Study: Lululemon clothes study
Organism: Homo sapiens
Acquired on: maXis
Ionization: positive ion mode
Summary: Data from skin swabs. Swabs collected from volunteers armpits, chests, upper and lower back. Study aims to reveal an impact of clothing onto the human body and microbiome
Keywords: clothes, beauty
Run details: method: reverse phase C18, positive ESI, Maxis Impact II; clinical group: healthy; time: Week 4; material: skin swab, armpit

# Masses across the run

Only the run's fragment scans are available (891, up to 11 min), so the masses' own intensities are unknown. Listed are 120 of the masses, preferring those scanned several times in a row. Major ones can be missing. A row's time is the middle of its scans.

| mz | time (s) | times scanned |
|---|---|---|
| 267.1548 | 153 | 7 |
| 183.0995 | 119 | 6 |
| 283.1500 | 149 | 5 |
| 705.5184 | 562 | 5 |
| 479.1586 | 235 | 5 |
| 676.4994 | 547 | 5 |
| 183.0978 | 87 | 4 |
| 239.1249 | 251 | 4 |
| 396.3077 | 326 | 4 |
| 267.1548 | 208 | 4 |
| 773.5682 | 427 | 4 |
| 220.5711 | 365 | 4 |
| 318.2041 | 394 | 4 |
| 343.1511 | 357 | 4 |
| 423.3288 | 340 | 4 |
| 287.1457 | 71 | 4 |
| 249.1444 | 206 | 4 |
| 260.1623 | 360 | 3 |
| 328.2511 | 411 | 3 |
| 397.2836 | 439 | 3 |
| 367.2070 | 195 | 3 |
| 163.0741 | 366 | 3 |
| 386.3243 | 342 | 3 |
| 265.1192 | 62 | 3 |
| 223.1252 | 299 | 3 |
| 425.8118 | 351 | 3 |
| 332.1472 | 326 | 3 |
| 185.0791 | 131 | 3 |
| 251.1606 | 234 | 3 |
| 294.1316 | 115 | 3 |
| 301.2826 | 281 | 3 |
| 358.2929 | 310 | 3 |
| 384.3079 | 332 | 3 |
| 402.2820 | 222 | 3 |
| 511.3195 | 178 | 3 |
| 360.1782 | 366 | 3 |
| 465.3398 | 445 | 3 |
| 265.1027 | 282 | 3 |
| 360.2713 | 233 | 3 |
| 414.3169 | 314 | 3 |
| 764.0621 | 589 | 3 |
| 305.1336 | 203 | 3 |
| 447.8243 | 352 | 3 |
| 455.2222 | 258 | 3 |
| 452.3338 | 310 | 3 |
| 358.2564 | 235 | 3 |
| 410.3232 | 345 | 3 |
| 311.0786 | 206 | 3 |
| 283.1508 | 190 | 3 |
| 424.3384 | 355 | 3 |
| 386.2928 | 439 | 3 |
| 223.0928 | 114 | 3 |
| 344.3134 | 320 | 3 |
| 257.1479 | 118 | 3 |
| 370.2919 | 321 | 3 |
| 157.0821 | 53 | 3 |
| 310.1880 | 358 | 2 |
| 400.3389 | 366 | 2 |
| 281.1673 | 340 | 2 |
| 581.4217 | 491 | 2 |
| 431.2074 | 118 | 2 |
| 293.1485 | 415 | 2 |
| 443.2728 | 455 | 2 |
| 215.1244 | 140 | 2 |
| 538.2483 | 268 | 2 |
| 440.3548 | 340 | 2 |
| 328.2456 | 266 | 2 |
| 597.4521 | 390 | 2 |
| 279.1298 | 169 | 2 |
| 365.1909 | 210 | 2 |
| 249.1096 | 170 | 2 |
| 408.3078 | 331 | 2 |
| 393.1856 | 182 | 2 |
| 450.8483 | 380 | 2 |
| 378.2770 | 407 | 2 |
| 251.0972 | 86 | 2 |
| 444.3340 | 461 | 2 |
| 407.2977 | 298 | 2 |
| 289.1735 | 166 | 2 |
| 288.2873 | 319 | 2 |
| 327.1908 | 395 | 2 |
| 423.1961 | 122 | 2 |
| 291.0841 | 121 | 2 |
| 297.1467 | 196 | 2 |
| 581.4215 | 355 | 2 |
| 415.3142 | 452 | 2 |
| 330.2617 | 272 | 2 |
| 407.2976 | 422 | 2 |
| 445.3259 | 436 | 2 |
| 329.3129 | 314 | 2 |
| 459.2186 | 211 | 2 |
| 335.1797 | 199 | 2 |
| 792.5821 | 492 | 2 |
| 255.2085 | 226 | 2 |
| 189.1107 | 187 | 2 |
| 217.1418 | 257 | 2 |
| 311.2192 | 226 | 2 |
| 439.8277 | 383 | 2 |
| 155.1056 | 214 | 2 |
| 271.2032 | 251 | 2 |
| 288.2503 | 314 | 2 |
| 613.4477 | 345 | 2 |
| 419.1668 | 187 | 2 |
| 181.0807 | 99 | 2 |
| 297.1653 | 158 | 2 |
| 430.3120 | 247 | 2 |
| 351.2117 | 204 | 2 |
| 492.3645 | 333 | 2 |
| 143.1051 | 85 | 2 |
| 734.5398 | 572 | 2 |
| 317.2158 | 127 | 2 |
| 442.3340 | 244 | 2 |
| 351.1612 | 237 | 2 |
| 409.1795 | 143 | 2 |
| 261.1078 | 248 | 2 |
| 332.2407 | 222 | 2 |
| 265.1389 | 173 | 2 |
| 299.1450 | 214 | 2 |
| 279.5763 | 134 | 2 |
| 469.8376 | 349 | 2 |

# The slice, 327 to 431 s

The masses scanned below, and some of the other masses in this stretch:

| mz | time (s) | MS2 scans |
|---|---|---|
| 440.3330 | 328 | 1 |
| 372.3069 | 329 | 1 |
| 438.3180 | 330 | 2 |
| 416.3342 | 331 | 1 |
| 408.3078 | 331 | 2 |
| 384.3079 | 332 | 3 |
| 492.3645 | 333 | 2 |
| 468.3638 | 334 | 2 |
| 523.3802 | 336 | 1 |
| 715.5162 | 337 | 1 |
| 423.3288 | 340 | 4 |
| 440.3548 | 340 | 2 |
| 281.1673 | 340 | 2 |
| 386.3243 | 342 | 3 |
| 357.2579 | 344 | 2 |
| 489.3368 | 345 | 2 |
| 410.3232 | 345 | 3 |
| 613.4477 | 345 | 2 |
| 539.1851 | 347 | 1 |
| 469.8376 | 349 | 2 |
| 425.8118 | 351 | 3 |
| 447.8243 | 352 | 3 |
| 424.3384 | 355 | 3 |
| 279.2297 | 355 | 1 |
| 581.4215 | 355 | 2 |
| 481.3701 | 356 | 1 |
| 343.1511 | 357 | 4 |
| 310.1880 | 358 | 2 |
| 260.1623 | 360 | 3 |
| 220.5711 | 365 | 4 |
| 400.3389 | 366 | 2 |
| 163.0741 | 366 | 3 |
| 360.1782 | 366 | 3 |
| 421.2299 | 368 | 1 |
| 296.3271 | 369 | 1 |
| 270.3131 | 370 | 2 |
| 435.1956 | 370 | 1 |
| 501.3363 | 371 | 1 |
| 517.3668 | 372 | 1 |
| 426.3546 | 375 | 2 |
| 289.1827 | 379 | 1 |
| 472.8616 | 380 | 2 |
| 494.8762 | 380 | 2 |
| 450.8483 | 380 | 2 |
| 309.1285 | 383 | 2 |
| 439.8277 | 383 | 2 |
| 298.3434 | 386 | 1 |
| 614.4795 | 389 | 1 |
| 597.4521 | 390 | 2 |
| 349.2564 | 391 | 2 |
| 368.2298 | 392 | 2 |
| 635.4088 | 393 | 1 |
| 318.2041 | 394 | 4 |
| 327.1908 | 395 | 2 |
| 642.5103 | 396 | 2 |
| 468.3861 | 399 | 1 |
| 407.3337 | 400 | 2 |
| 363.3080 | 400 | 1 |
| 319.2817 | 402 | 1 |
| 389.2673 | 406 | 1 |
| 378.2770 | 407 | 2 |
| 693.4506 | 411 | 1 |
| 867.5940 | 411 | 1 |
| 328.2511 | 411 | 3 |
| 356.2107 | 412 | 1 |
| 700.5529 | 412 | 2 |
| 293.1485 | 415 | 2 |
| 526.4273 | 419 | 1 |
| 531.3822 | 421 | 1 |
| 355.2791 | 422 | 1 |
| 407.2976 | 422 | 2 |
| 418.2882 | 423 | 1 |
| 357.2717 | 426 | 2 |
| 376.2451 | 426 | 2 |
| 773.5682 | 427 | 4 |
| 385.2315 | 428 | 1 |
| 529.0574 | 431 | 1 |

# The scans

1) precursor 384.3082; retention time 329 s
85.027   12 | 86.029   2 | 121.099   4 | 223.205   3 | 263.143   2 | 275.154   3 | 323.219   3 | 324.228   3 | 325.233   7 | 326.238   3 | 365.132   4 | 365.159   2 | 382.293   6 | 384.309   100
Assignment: Tentative composition C22H42NO4+. A better scan would help confirm this.

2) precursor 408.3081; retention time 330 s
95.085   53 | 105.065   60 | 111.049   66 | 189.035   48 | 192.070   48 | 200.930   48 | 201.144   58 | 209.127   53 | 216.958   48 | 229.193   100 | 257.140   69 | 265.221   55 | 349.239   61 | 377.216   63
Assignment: Tentative composition C24H42NO4+. A better scan would help confirm this. Some main peaks are unassigned, so the spectrum may be mixed.

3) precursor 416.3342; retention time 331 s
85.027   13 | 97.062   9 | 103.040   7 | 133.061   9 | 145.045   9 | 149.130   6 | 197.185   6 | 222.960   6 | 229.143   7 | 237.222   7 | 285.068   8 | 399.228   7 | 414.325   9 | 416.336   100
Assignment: Lipid: CAR 16:0;O (C23H45NO5, [M+H]+).
Peak assignments:
- 85.027 C4H5O2+
- 103.040 C4H7O3+
- 229.143 C12H21O4+ loss of C11H25NO
- 237.222 C16H29O+ loss of C7H17NO4
- 416.336 C23H46NO5+ precursor

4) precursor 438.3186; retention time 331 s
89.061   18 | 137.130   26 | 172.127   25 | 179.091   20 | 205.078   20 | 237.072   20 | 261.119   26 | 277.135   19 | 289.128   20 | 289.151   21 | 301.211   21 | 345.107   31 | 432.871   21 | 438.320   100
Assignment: Appears at about the same time as scan 3, and the two masses fit one molecule, C23H45NO5, as [M+H]+ there and [M+Na]+ here. Going by this scan only: Tentative composition C25H44NO5+. A better scan would help confirm this. Some main peaks are unassigned, so the spectrum may be mixed.

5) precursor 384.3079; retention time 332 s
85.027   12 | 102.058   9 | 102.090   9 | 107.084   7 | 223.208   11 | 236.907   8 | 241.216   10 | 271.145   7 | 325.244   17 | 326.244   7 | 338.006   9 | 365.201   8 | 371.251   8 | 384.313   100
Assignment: Tentative composition C22H42NO4+. A better scan would help confirm this.

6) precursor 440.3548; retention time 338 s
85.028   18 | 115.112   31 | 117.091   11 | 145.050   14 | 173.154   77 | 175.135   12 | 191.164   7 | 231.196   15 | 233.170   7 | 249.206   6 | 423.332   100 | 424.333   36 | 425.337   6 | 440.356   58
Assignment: Likely formula C22H46O7 ([M+NH4]+, ion C22H50NO7+). A better scan would help confirm this. Confidence 0.72.
Candidates for C22H46O7 [M+NH4]+, with the chance of each:
- CCCCOCC(C)OCC(C)OCC(C)OCC(C)OCC(C)OCC(C)O, p=30%
- CCCCOC(C)COC(C)COC(C)COC(C)COC(C)COC(C)CO, p=13%
- CC(C)COC(C)COC(C)COC(C)COC(C)COC(C)COC(C)CO, p=6%
- none of these, p=51%
Peak assignments:
- 85.028 C4H5O2+
- 115.112 C7H15O+
- 117.091 C6H13O2+
- 145.050 C6H9O4+
- 173.154 C10H21O2+
- 175.135 C9H19O3+
- 191.164 C10H23O3+
- 231.196 C13H27O3+
- 249.206 C13H29O4+ loss of C9H21NO3
- 423.332 C22H47O7+ loss of NH3
- 440.356 C22H50NO7+ precursor

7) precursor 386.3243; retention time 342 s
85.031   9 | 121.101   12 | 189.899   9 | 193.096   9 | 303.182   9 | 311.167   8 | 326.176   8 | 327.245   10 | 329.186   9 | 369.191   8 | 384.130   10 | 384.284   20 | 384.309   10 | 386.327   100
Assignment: Tentative composition C22H44NO4+. A better scan would help confirm this.

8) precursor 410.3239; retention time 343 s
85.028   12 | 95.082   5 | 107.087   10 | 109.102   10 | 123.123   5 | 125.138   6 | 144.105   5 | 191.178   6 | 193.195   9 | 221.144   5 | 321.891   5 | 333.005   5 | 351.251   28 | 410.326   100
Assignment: Tentative composition C24H44NO4+. A better scan would help confirm this. Confidence 0.75.
Peak assignments:
- 85.028 C4H5O2+
- 107.087 C8H11+
- 109.102 C8H13+
- 191.178 C14H23+
- 193.195 C14H25+
- 351.251 C21H35O4+ loss of C3H9N
- 410.326 C24H44NO4+ precursor

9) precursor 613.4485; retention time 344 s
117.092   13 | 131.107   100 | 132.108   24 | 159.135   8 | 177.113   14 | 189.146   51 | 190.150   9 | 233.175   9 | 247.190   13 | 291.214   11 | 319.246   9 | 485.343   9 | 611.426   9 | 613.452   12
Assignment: Tentative composition C31H65O11+. A better scan would help confirm this. Confidence 0.74.
Candidates for C31H64O11 [M+H]+, with the chance of each:
- COC(C)COC(C)COC(C)COC(C)COC(C)COC(C)COC(C)COC(C)COC(C)COC(C)CO, p=27%
- none of these, p=73%
Peak assignments:
- 117.092 C6H13O2+
- 131.107 C7H15O2+
- 177.113 C8H17O4+
- 233.175 C12H25O4+
- 247.190 C13H27O4+
- 613.452 C31H65O11+ precursor

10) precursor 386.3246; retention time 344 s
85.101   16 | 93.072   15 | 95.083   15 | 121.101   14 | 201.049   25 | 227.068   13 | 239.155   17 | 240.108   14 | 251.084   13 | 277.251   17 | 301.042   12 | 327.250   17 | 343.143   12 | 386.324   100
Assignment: Tentative composition C22H44NO4+. A better scan would help confirm this. Some main peaks are unassigned, so the spectrum may be mixed.

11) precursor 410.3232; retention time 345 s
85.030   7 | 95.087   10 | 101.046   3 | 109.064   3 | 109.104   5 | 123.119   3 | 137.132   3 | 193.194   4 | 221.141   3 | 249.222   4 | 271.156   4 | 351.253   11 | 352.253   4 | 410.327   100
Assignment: Tentative composition C24H44NO4+. A better scan would help confirm this. Confidence 0.75.
Peak assignments:
- 85.030 C4H5O2+
- 95.087 C7H11+
- 109.064 C7H9O+
- 137.132 C10H17+
- 193.194 C14H25+
- 249.222 C17H29O+ loss of C7H15NO3
- 351.253 C21H35O4+ loss of C3H9N
- 410.327 C24H44NO4+ precursor

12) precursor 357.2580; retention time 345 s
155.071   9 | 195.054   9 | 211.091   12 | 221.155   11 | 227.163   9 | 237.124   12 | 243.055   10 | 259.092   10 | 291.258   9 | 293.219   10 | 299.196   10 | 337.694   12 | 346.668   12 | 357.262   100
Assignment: Tentative composition C18H38NaO5+. This ion alone may not settle the call.

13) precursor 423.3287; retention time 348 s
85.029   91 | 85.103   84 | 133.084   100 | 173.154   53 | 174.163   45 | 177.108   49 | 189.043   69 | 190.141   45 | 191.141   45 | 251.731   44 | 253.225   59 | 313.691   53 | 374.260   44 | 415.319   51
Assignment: Elutes with scan 6, and the two masses fit one molecule, C22H46O7, as [M+NH4]+ there and [M+H]+ here. The ion is then C22H47O7+.

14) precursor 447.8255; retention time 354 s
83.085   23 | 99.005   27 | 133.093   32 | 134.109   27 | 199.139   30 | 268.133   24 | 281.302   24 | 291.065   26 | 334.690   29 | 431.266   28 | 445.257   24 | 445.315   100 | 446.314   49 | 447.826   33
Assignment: By mass alone: 83.085 C6H11+.

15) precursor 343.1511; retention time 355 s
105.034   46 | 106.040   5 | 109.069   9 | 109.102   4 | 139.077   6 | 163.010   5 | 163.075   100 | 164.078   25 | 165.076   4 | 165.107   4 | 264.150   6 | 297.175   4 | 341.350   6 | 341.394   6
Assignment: Likely Di(propylene glycol) dibenzoate, CC(COCC(C)OC(=O)c1ccccc1)OC(=O)c1ccccc1 or a close isomer (C20H22O5, [M+H]+). A better scan would help confirm this. Confidence 0.70.
Candidates for C20H22O5 [M+H]+, with the chance of each:
- Di(propylene glycol) dibenzoate, CC(COCC(C)OC(=O)c1ccccc1)OC(=O)c1ccccc1, p=47%
- 2-(2-benzoyloxypropoxy)propyl benzoate, CC(COC(=O)c1ccccc1)OCC(C)OC(=O)c1ccccc1, p=7%
- 3-(3-benzoyloxypropoxy)propyl benzoate, O=C(OCCCOCCCOC(=O)c1ccccc1)c1ccccc1, p=7%
- none of these, p=39%
Peak assignments:
- 105.034 C7H5O+
- 109.102 C8H13+
- 163.075 C10H11O2+ loss of C10H12O3

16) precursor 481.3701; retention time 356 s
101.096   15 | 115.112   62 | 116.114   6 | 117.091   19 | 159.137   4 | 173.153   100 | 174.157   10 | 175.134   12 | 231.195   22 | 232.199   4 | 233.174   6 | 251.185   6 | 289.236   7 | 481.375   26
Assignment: Likely formula C25H52O8 ([M+H]+, ion C25H53O8+). Confidence 0.97.
Candidates for C25H52O8 [M+H]+, with the chance of each:
- CCCCOCC(C)OCC(C)OCC(C)OCC(C)OCC(C)OCC(C)OCC(C)O, p=15%
- CC(C)COC(C)COC(C)COC(C)COC(C)COC(C)COC(C)COC(C)CO, p=15%
- CCCCOC(C)COC(C)COC(C)COC(C)COC(C)COC(C)COC(C)CO, p=6%
- CCC(C)OCC(C)OCC(C)OCC(C)OCC(C)OCC(C)OCC(C)OCC(C)O, p=4%
- none of these, p=60%
Peak assignments:
- 101.096 C6H13O+
- 115.112 C7H15O+
- 117.091 C6H13O2+
- 173.153 C10H21O2+
- 175.134 C9H19O3+
- 231.195 C13H27O3+
- 233.174 C12H25O4+
- 251.185 C12H27O5+
- 289.236 C16H33O4+ loss of C9H20O4
- 481.375 C25H53O8+ precursor

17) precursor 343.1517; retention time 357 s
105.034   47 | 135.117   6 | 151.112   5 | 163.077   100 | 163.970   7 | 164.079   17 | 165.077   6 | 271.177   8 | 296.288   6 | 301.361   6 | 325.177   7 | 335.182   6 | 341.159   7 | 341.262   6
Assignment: [M+H]+ of C20H22O5; best candidate, uncertain: Di(propylene glycol) dibenzoate, CC(COCC(C)OC(=O)c1ccccc1)OC(=O)c1ccccc1. A better scan would help confirm this. Confidence 0.59.
Candidates for C20H22O5 [M+H]+, with the chance of each:
- Di(propylene glycol) dibenzoate, CC(COCC(C)OC(=O)c1ccccc1)OC(=O)c1ccccc1, p=59%
- 2-(2-benzoyloxypropoxy)propyl benzoate, CC(COC(=O)c1ccccc1)OCC(C)OC(=O)c1ccccc1, p=8%
- 3-(3-benzoyloxypropoxy)propyl benzoate, O=C(OCCCOCCCOC(=O)c1ccccc1)c1ccccc1, p=4%
- none of these, p=29%
Peak assignments:
- 105.034 C7H5O+
- 135.117 C10H15+
- 151.112 C10H15O+ loss of C10H8O4
- 163.077 C10H11O2+ loss of C10H12O3
- 165.077 C6H13O5+ loss of C14H10

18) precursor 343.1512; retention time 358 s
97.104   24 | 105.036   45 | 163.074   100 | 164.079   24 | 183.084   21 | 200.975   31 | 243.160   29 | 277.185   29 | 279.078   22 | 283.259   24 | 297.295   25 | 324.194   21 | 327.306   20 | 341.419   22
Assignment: The ion is C20H23O5+. A better scan would help confirm this. Some main peaks are unassigned, so the spectrum may be mixed.

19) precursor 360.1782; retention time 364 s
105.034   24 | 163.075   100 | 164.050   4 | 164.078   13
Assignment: [M+NH4]+ of C20H22O5; best candidate, uncertain: Di(propylene glycol) dibenzoate, CC(COCC(C)OC(=O)c1ccccc1)OC(=O)c1ccccc1. Confidence 0.60.
Candidates for C20H22O5 [M+NH4]+, with the chance of each:
- Di(propylene glycol) dibenzoate, CC(COCC(C)OC(=O)c1ccccc1)OC(=O)c1ccccc1, p=60%
- 2-(2-benzoyloxypropoxy)propyl benzoate, CC(COC(=O)c1ccccc1)OCC(C)OC(=O)c1ccccc1, p=14%
- 2-(1-benzoyloxypropan-2-yloxy)propyl benzoate, CC(COC(=O)c1ccccc1)OC(C)COC(=O)c1ccccc1, p=6%
- 3-(3-benzoyloxypropoxy)propyl benzoate, O=C(OCCCOCCCOC(=O)c1ccccc1)c1ccccc1, p=4%
- none of these, p=16%
Peak assignments:
- 105.034 C7H5O+
- 163.075 C10H11O2+ loss of C10H15NO3

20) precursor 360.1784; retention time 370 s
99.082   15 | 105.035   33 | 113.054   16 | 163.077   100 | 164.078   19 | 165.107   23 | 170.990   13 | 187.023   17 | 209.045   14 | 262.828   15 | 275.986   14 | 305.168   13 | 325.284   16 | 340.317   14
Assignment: [M+NH4]+ of C20H22O5; a weak lead is Di(propylene glycol) dibenzoate, CC(COCC(C)OC(=O)c1ccccc1)OC(=O)c1ccccc1 or something close to it.

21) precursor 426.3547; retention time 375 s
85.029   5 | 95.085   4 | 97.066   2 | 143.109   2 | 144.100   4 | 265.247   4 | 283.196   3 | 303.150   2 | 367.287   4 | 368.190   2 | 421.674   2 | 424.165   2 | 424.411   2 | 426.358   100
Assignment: Tentative composition C25H48NO4+. A better scan would help confirm this.

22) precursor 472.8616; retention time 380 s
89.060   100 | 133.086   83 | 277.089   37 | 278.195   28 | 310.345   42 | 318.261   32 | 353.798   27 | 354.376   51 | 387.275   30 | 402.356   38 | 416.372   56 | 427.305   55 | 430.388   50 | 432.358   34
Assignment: By mass alone: 89.060 C4H9O2+.

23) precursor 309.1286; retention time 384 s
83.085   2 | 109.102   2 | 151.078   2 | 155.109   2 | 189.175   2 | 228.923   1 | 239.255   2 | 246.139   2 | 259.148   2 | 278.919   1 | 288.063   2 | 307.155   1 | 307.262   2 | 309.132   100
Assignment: Tentative composition C14H22NaO6+. This ion alone may not settle the call.

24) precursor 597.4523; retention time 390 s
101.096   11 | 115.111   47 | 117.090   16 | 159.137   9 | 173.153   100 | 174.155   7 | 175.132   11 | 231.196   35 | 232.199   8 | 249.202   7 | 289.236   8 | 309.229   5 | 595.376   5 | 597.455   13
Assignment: Likely formula C31H64O10 ([M+H]+, ion C31H65O10+). Confidence 0.85.
Candidates for C31H64O10 [M+H]+, with the chance of each:
- CCCCOC(C)COC(C)COC(C)COC(C)COC(C)COC(C)COC(C)COC(C)COC(C)CO, p=16%
- CCCCOCC(C)OCC(C)OCC(C)OCC(C)OCC(C)OCC(C)OCC(C)OCC(C)OCC(C)O, p=15%
- none of these, p=69%
Peak assignments:
- 101.096 C6H13O+
- 115.111 C7H15O+
- 117.090 C6H13O2+
- 159.137 C9H19O2+
- 173.153 C10H21O2+
- 175.132 C9H19O3+
- 231.196 C13H27O3+
- 289.236 C16H33O4+
- 309.229 C15H33O6+
- 597.455 C31H65O10+ precursor

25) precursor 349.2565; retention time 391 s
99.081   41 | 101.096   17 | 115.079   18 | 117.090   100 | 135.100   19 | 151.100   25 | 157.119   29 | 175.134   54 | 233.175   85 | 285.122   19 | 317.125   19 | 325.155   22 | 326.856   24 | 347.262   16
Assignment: The ion is C18H37O6+. Confidence 1.00.
Peak assignments:
- 99.081 C6H11O+
- 101.096 C6H13O+
- 117.090 C6H13O2+
- 135.100 C6H15O3+
- 175.134 C9H19O3+ loss of C9H18O3
- 233.175 C12H25O4+ loss of C6H12O2

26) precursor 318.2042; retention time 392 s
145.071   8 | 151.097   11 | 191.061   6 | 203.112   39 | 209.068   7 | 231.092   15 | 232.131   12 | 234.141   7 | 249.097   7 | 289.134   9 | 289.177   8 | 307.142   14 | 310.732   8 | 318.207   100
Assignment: Tentative composition C19H28NO3+. A better scan would help confirm this.

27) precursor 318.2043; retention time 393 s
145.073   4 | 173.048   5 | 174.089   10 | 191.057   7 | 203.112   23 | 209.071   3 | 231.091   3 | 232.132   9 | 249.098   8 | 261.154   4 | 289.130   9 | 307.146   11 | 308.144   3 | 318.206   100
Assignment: Tentative composition C19H28NO3+. A better scan would help confirm this.

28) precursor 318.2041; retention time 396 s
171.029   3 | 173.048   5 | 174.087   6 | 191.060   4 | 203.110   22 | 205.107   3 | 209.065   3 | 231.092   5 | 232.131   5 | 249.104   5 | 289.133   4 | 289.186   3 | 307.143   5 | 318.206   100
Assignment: Tentative composition C19H28NO3+. A better scan would help confirm this.

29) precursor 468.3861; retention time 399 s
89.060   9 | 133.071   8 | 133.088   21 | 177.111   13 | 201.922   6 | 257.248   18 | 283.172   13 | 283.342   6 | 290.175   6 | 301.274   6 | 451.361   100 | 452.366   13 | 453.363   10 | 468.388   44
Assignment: The ion is C24H54NO7+. Confidence 0.97. Class: Organooxygen compounds.
Peak assignments:
- 257.248 C16H33O2+
- 283.172 C12H27O7+ loss of C12H27N
- 451.361 C24H51O7+ loss of NH3
- 468.388 C24H54NO7+ precursor

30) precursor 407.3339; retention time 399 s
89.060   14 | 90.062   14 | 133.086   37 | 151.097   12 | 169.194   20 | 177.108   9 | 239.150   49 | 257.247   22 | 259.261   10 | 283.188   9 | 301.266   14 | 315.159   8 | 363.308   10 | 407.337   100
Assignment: [M+H]+ of C22H46O6; a weak lead is Laureth-5, CCCCCCCCCCCCOCCOCCOCCOCCOCCO or something close to it. Confidence 0.58. Class: Organooxygen compounds.
Candidates for C22H46O6 [M+H]+, with the chance of each:
- Laureth-5, CCCCCCCCCCCCOCCOCCOCCOCCOCCO, p=44%
- CCCCCCCCC(C)CCOCCOCCOCCOCCOCCO, p=6%
- CCCCCCC(C)CCCCOCCOCCOCCOCCOCCO, p=5%
- CCCCCCCC(C)CCCOCCOCCOCCOCCOCCO, p=5%
- CCCCCCCCCC(C)COCCOCCOCCOCCOCCO, p=5%
- none of these, p=35%
Peak assignments:
- 151.097 C6H15O4+
- 169.194 C12H25+
- 239.150 C10H23O6+ loss of C12H24
- 257.247 C16H33O2+ loss of C6H14O4
- 259.261 C16H35O2+ loss of C6H12O4
- 363.308 C20H43O5+ loss of C2H4O
- 407.337 C22H47O6+ precursor

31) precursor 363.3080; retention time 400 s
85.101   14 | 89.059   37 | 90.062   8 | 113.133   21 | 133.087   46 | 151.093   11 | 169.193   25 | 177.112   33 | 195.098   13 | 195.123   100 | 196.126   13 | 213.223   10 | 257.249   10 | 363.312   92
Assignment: The ion is C20H43O5+. Confidence 1.00.
Peak assignments:
- 85.101 C6H13+
- 113.133 C8H17+
- 195.123 C8H19O5+ loss of C12H24
- 213.223 C14H29O+ loss of C6H14O4
- 257.249 C16H33O2+ loss of C4H10O3
- 363.312 C20H43O5+ precursor

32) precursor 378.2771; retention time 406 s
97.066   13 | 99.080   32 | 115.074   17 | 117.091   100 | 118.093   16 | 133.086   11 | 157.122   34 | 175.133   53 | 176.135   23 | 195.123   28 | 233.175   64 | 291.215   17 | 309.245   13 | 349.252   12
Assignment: No confident match or formula.

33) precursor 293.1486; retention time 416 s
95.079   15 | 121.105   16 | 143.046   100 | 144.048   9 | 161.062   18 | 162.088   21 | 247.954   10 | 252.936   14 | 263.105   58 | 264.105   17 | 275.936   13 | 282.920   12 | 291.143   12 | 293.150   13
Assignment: Tentative composition C18H22NaO2+. This ion alone may not settle the call. Confidence 0.72.
Peak assignments:
- 143.046 C8H8NaO+ loss of C10H14O
- 263.105 C16H16NaO2+ loss of C2H6
- 293.150 C18H22NaO2+ precursor

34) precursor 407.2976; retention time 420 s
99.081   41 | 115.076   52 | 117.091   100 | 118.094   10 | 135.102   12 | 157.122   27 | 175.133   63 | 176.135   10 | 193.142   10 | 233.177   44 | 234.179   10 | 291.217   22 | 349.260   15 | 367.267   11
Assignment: The ion is C21H43O7+. Confidence 0.99. Class: Organooxygen compounds.
Candidates, with the chance of each:
- PPG (7), CC(O)COC(C)COC(C)COC(C)COC(C)COC(C)COC(C)CO as [M+H-H2O]+, p=7%
- C=CCOCC(C)OCC(C)OCC(C)OCC(C)OCC(C)OCC(C)O as [M+H]+, p=3%
- none of these, p=90%
Peak assignments:
- 99.081 C6H11O+
- 115.076 C6H11O2+
- 117.091 C6H13O2+
- 135.102 C6H15O3+
- 157.122 C9H17O2+
- 175.133 C9H19O3+
- 193.142 C9H21O4+
- 233.177 C12H25O4+ loss of C9H18O3
- 291.217 C15H31O5+ loss of C6H12O2
- 349.260 C18H37O6+ loss of C3H6O
- 367.267 C18H39O7+ loss of C3H4

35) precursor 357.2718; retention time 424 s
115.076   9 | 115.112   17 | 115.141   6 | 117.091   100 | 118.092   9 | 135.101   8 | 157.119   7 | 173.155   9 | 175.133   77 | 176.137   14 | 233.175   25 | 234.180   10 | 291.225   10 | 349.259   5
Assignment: By mass alone: 135.101 C6H15O3+. Ranked ion formulas (unconfirmed): C19H37N2O4+, score 0.15.

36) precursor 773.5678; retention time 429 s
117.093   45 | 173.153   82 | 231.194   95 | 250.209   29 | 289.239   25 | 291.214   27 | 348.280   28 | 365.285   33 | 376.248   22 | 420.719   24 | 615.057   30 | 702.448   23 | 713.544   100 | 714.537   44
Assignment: Precursor loses C2H4O2 to 713.544. By mass alone: 117.093 C6H13O2+.

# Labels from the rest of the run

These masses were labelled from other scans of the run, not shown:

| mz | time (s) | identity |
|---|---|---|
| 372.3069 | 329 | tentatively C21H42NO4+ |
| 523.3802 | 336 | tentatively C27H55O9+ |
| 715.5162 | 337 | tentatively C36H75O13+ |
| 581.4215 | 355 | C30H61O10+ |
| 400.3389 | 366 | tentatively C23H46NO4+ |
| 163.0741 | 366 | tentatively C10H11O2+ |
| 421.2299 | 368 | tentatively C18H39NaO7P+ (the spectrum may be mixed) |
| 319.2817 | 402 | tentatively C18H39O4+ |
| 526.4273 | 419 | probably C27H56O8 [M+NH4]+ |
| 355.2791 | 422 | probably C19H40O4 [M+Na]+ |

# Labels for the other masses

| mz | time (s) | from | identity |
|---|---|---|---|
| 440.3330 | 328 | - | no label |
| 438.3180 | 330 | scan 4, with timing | tentatively C25H44NO5+ (the spectrum may be mixed), though it may just be [M+Na]+ of the molecule that gives 416.3342 (CAR 16:0;O) |
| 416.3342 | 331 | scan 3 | CAR 16:0;O, C23H45NO5 [M+H]+ |
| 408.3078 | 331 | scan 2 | tentatively C24H42NO4+ (the spectrum may be mixed) |
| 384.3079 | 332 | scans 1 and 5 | tentatively C22H42NO4+ |
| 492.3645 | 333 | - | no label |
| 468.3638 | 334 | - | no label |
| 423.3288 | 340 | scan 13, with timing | probably [M+H]+ of the molecule that gives 440.3548 (C22H46O7) |
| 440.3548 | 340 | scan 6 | probably C22H46O7 [M+NH4]+ |
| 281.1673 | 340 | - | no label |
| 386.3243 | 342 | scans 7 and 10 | tentatively C22H44NO4+ |
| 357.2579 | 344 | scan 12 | tentatively C18H38NaO5+ |
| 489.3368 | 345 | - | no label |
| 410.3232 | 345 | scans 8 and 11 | tentatively C24H44NO4+ |
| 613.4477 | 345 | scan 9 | tentatively C31H65O11+ |
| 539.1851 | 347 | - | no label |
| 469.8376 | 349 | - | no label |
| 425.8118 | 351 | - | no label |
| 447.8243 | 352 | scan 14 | no label |
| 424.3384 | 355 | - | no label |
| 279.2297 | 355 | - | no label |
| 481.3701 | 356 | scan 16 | probably C25H52O8 [M+H]+ |
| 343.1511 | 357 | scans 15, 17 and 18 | likely Di(propylene glycol) dibenzoate or an isomer, C20H22O5 [M+H]+, usually a lab contaminant |
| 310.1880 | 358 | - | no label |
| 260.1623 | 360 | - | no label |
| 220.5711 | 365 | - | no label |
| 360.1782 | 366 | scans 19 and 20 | tentatively Di(propylene glycol) dibenzoate, C20H22O5 [M+NH4]+, usually a lab contaminant |
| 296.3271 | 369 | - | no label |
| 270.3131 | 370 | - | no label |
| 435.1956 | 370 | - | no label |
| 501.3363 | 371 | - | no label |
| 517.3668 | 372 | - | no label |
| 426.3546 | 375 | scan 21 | tentatively C25H48NO4+ |
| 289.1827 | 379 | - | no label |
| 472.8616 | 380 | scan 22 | no label |
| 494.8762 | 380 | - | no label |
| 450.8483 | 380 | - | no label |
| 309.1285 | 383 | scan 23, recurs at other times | tentatively C14H22NaO6+ (perhaps background, or a peak's tail) |
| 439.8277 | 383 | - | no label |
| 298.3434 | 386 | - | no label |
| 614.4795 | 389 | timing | probably [M+NH4]+ of the molecule that gives 597.4521 (C31H64O10) |
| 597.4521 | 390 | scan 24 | probably C31H64O10 [M+H]+ |
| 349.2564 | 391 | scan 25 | C18H37O6+ |
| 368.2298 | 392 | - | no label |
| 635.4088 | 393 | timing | probably [M+K]+ of the molecule that gives 597.4521 (C31H64O10) |
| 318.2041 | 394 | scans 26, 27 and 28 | tentatively C19H28NO3+ |
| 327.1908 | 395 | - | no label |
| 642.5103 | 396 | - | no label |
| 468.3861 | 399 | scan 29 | C24H54NO7+ |
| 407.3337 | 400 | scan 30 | tentatively Laureth-5 or an isomer, C22H46O6 [M+H]+, usually a lab contaminant |
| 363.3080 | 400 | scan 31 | C20H43O5+ |
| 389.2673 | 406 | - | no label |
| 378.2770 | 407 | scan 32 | no label |
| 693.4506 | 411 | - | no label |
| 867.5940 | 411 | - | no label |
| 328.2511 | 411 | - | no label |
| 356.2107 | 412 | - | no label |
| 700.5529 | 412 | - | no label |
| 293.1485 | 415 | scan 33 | tentatively C18H22NaO2+ |
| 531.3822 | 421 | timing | probably [M+Na]+ of the molecule that gives 526.4273 (C27H56O8) |
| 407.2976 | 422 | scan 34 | C21H43O7+ |
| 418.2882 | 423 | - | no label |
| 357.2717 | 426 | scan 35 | no label |
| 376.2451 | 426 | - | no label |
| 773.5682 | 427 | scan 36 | no label |
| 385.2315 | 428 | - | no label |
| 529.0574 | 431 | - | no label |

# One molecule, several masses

- At 340 s, 2 masses probably come from one molecule, C22H46O7: 440.3548 [M+NH4]+ and 423.3288 [M+H]+.
- At 390 s, 3 masses probably come from one molecule, C31H64O10: 597.4521 [M+H]+, 614.4795 [M+NH4]+ and 635.4088 [M+K]+.
- At 419 s, 2 masses probably come from one molecule, C27H56O8: 526.4273 [M+NH4]+ and 531.3822 [M+Na]+.